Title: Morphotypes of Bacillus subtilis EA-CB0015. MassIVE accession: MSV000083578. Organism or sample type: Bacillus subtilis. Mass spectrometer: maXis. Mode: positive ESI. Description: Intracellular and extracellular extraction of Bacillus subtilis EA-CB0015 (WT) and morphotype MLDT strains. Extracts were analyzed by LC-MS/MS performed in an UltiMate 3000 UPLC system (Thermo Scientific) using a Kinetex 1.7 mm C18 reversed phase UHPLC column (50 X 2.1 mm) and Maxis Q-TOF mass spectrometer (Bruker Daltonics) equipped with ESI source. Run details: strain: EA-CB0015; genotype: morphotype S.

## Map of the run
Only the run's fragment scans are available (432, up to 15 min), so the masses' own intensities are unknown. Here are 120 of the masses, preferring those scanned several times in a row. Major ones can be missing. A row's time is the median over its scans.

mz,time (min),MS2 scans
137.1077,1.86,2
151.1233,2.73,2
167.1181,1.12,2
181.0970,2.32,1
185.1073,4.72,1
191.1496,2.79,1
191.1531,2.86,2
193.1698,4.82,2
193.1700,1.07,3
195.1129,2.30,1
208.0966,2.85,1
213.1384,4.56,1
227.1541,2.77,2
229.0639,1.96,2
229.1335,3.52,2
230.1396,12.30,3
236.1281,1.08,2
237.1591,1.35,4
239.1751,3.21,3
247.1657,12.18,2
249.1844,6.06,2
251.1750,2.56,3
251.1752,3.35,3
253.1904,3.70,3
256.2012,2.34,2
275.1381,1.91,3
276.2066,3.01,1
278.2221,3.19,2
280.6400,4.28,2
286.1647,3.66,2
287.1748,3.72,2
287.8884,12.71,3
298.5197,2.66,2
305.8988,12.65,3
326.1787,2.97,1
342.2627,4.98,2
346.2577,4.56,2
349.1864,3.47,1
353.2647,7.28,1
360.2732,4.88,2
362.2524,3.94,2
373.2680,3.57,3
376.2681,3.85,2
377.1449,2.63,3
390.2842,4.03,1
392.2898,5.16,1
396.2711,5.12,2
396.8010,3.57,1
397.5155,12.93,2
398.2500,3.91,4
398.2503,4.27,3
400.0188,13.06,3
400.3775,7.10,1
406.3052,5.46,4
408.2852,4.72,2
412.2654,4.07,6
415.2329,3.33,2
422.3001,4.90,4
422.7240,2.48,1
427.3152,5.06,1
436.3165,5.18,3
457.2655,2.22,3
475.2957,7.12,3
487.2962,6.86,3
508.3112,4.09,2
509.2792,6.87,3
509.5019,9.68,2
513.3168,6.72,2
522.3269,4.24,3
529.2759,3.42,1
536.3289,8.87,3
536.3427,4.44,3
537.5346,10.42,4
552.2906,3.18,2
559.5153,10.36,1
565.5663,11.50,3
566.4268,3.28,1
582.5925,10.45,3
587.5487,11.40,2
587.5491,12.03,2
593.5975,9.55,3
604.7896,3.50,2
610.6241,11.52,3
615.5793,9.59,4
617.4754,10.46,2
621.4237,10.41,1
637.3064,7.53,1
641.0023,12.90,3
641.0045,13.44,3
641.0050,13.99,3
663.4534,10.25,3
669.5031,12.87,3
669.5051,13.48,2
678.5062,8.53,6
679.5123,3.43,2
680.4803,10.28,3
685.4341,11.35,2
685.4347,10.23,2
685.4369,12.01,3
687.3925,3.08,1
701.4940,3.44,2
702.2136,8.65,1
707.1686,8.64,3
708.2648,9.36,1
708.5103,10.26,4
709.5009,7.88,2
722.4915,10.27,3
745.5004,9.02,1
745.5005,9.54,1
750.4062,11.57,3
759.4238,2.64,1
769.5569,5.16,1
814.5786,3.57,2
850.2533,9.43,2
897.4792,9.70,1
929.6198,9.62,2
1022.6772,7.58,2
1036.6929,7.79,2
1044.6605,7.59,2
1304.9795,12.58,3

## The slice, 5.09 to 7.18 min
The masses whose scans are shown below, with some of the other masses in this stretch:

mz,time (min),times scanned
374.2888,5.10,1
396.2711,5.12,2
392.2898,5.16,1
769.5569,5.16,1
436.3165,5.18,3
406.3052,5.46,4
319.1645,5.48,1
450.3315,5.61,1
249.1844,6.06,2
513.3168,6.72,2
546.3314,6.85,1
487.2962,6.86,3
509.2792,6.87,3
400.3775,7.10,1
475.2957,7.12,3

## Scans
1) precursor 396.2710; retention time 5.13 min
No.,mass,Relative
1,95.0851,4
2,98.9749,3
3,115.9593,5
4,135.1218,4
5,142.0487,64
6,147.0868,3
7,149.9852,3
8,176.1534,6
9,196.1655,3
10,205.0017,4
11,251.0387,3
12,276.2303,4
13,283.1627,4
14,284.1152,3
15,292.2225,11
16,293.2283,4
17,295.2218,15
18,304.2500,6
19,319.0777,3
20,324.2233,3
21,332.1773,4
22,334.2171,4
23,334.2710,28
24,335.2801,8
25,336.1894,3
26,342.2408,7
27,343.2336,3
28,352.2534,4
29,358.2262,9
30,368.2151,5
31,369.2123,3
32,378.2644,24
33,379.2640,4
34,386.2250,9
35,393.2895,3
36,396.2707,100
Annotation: The ion is C20H39NNaO5+. Likely class: Carboxylic acids and derivatives.
Peak assignments:
  396.2707 C20H39NNaO5+ precursor
  378.2644 C20H37NNaO4+
  334.2710 C19H37NNaO2+
  304.2500 C16H34NO4+
  276.2303 C16H31NNaO+
  142.0487 C4H9NNaO3+
  95.0851 C7H11+

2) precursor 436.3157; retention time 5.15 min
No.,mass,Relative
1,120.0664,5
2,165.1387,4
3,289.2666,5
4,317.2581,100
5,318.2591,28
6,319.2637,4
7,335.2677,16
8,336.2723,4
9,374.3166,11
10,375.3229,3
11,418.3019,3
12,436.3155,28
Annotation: Ranked ion formulas (unconfirmed): C24H42N3O4+ 0.74. Top candidate: [M+H]+ of C24H41N3O4. Assuming C24H42N3O4+: assigned product ions: 374.3166 C23H40N3O+, 335.2677 C20H35N2O2+, 317.2581 C20H33N2O+, 289.2666 C19H33N2+, 120.0664 C4H10NO3+.

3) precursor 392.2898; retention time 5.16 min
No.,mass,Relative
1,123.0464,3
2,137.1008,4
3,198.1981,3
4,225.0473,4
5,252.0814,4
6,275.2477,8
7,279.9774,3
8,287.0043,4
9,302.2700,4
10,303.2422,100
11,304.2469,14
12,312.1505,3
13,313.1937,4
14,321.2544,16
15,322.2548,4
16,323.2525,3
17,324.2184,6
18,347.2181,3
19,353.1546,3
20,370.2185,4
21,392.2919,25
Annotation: Ranked ion formulas (unconfirmed): C22H38N3O3+ 0.57; C20H43NO4P+ 0.12. Top candidate: [M+H]+ of C22H37N3O3. Assuming C22H38N3O3+: assigned product ions: 321.2544 C19H33N2O2+, 303.2422 C19H31N2O+, 275.2477 C18H31N2+.

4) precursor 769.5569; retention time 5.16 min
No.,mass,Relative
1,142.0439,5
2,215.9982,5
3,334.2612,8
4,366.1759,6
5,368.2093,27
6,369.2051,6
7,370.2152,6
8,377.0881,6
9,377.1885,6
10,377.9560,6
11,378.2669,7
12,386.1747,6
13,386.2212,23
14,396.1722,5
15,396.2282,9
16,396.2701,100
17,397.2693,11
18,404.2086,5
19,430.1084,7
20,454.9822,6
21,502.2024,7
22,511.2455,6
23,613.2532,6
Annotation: Likely formula C20H39NO5 ([2M+Na]+, ion C40H78N2NaO10+). Likely class: Carboxylic acids and derivatives. This ion alone may not settle the call.
Peak assignments:
  378.2669 C22H36NO4+
  368.2093 C19H30NO6+
  334.2612 C17H36NO5+

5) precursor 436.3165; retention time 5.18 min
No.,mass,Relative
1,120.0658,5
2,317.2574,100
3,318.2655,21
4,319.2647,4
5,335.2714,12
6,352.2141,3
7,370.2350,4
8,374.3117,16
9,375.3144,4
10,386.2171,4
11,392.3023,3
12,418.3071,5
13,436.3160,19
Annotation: Ranked ion formulas (unconfirmed): C24H42N3O4+ 0.69. Top candidate: [M+H]+ of C24H41N3O4. Assuming C24H42N3O4+: fragment formulas: 418.3071 C24H40N3O3+, 335.2714 C20H35N2O2+, 318.2655 C17H36NO4+, 120.0658 C4H10NO3+.

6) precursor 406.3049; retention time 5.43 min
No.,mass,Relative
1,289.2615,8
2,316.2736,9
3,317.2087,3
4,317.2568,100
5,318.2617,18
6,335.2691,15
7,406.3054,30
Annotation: Ranked ion formulas (unconfirmed): C23H40N3O3+ 0.28.

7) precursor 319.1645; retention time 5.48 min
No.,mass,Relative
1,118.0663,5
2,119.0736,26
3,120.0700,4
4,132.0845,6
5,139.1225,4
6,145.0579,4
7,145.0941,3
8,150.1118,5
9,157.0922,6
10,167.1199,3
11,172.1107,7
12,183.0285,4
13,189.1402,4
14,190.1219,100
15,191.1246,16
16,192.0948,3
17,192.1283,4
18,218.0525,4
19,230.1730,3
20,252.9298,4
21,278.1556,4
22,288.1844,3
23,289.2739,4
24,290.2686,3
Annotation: Mass differences fit C5H7NO3 to 190.1219. Low-mass fragments fit 150.1118 C6H16NO3+.

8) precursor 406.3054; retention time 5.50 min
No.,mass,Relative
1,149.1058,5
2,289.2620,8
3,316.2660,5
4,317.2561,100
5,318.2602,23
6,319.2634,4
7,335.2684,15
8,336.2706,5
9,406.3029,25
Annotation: Ranked ion formulas (unconfirmed): C21H45NO4P+ 0.11.

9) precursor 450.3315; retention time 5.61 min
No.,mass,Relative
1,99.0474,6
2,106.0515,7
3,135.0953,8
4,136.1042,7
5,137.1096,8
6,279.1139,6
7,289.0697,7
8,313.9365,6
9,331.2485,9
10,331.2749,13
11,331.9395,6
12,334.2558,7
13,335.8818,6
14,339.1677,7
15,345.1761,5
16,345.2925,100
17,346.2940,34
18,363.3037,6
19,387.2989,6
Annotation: Ranked ion formulas (unconfirmed): C25H44N3O4+ 0.17.

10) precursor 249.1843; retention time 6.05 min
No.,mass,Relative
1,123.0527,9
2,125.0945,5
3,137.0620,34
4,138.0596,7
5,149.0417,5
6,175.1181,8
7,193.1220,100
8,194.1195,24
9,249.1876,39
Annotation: [M+H]+ of C16H24O2; best candidate, uncertain: 3',5'-Bis(tert-butyl)-4'-hydroxyacetophenone, CC(=O)c1cc(C(C)(C)C)c(O)c(C(C)(C)C)c1. A better scan would help confirm this.
Structure candidates for C16H24O2 [M+H]+, most likely first:
  3',5'-Bis(tert-butyl)-4'-hydroxyacetophenone, CC(=O)c1cc(C(C)(C)C)c(O)c(C(C)(C)C)c1 0.62
  not listed 0.38
Peak assignments:
  249.1876 C16H25O2+ precursor
  193.1220 C12H17O2+

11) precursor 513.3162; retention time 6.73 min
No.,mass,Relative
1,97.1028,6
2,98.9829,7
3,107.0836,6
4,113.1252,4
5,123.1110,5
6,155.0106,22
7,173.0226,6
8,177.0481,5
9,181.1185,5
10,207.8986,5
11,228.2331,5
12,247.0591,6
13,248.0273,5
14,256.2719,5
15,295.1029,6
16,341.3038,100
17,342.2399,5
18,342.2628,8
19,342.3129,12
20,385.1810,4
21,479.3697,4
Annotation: Likely the lipid LPG 18:0 (C24H49O9P, [M+H]+).
Peak assignments:
  341.3038 C21H41O3+
  155.0106 C3H8O5P+
  97.1028 C7H13+

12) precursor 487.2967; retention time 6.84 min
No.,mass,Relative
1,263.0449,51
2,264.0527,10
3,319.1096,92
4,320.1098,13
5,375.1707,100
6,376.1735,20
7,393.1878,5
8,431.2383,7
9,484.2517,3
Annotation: [M+H]+ of C29H43O4P; best candidate, uncertain: CC(C)(C)c1cc2c(c(C(C)(C)C)c1)OP(=O)(O)Oc1c(cc(C(C)(C)C)cc1C(C)(C)C)C2. A better scan would help confirm this.
Structure candidates for C29H43O4P [M+H]+, most likely first:
  CC(C)(C)c1cc2c(c(C(C)(C)C)c1)OP(=O)(O)Oc1c(cc(C(C)(C)C)cc1C(C)(C)C)C2 0.53
  not listed 0.47
Peak assignments:
  431.2383 C25H36O4P+
  375.1707 C21H28O4P+
  319.1096 C17H20O4P+

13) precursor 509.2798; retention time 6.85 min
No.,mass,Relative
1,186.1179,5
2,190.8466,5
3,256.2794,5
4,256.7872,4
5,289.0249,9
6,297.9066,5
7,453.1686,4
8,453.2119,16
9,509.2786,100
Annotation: Elutes with scan 12, and together they fit one molecule, C29H43O4P, as [M+H]+ there and [M+Na]+ here. That would make the ion C29H43NaO4P+.

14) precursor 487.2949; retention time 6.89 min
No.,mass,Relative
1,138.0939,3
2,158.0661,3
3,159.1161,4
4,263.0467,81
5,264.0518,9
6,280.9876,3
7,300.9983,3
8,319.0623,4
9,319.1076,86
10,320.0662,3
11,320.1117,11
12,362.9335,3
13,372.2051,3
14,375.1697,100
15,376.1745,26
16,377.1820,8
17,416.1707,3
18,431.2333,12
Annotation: [M+H]+ of C29H43O4P; best candidate, uncertain: CC(C)(C)c1cc2c(c(C(C)(C)C)c1)OP(=O)(O)Oc1c(cc(C(C)(C)C)cc1C(C)(C)C)C2. Likely class: Organic phosphoric acids and derivatives.
Structure candidates for C29H43O4P [M+H]+, most likely first:
  CC(C)(C)c1cc2c(c(C(C)(C)C)c1)OP(=O)(O)Oc1c(cc(C(C)(C)C)cc1C(C)(C)C)C2 0.52
  CC(C)(C)c1ccc2c(C(C)(C)C)c1Cc1c(C(C)(C)C)ccc(c1C(C)(C)C)OP(=O)(O)O2 0.04
  COP1(=O)Oc2c(cc(C(C)(C)C)cc2C(C)(C)C)-c2cc(C(C)(C)C)cc(C(C)(C)C)c2O1 0.04
  CC(C)(C)c1cc2c(c(C(C)(C)C)c1)Cc1c(cc(C(C)(C)C)cc1C(C)(C)C)OP(=O)(O)O2 0.04
  not listed 0.36
Peak assignments:
  431.2333 C25H36O4P+
  375.1697 C21H28O4P+
  319.1076 C17H20O4P+
  263.0467 C13H12O4P+

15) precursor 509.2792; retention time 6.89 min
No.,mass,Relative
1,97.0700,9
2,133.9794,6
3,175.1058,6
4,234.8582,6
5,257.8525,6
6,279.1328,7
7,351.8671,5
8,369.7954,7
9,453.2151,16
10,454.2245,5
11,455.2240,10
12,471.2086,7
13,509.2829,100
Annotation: Comes out with scan 12, and the two masses fit one molecule, C29H43O4P, as [M+H]+ there and [M+Na]+ here. So this ion is probably C29H43NaO4P+.

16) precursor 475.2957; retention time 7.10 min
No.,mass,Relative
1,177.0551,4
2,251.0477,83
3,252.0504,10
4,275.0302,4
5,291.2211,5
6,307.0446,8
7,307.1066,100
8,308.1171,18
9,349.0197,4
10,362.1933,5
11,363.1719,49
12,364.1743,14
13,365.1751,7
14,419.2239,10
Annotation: The ion is C28H44O4P+. Likely class: Organic phosphoric acids and derivatives. A better scan would help confirm this.
Peak assignments:
  363.1719 C20H28O4P+

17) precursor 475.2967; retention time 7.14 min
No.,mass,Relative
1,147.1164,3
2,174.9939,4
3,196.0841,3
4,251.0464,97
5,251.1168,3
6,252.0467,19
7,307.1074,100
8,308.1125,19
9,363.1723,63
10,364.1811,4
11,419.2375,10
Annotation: Likely formula C28H43O4P ([M+H]+, ion C28H44O4P+). Likely class: Organic phosphoric acids and derivatives.
Peak assignments:
  419.2375 C24H36O4P+
  363.1723 C20H28O4P+
  307.1074 C16H20O4P+
  251.0464 C12H12O4P+

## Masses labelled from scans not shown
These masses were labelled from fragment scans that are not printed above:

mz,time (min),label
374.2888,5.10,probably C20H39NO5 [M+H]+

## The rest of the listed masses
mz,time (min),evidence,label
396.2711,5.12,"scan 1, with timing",probably [M+Na]+ of the molecule that gives 374.2888 (C20H39NO5)
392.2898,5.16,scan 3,no label
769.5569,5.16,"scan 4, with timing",probably [2M+Na]+ of the molecule that gives 374.2888 (C20H39NO5)
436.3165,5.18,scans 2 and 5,no label
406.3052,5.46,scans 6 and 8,no label
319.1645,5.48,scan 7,no label
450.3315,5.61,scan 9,no label
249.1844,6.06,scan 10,"tentatively 3',5'-Bis(tert-butyl)-4'-hydroxyacetophenone, C16H24O2 [M+H]+, usually a lab contaminant"
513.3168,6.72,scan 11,"likely LPG 18:0, C24H49O9P [M+H]+"
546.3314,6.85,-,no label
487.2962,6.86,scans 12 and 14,"tentatively CC(C)(C)c1cc2c(c(C(C)(C)C)c1)OP(=O)(O)Oc1c(cc(C(C)(C)C)cc1C(C)(C)C)C2, C29H43O4P [M+H]+, usually a lab contaminant"
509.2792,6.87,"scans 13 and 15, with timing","probably [M+Na]+ of the molecule that gives 487.2962 (C29H43O4P), usually a lab contaminant"
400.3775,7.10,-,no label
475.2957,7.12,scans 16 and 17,probably C28H43O4P [M+H]+

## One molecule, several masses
- At 5.10 min, 3 masses probably come from one molecule, C20H39NO5: 374.2888 [M+H]+, 396.2711 [M+Na]+ and 769.5569 [2M+Na]+.
- At 6.86 min, 2 masses probably come from one molecule, tentatively CC(C)(C)c1cc2c(c(C(C)(C)C)c1)OP(=O)(O)Oc1c(cc(C(C)(C)C)cc1C(C)(C)C)C2 (C29H43O4P), usually a lab contaminant: 487.2962 [M+H]+ and 509.2792 [M+Na]+.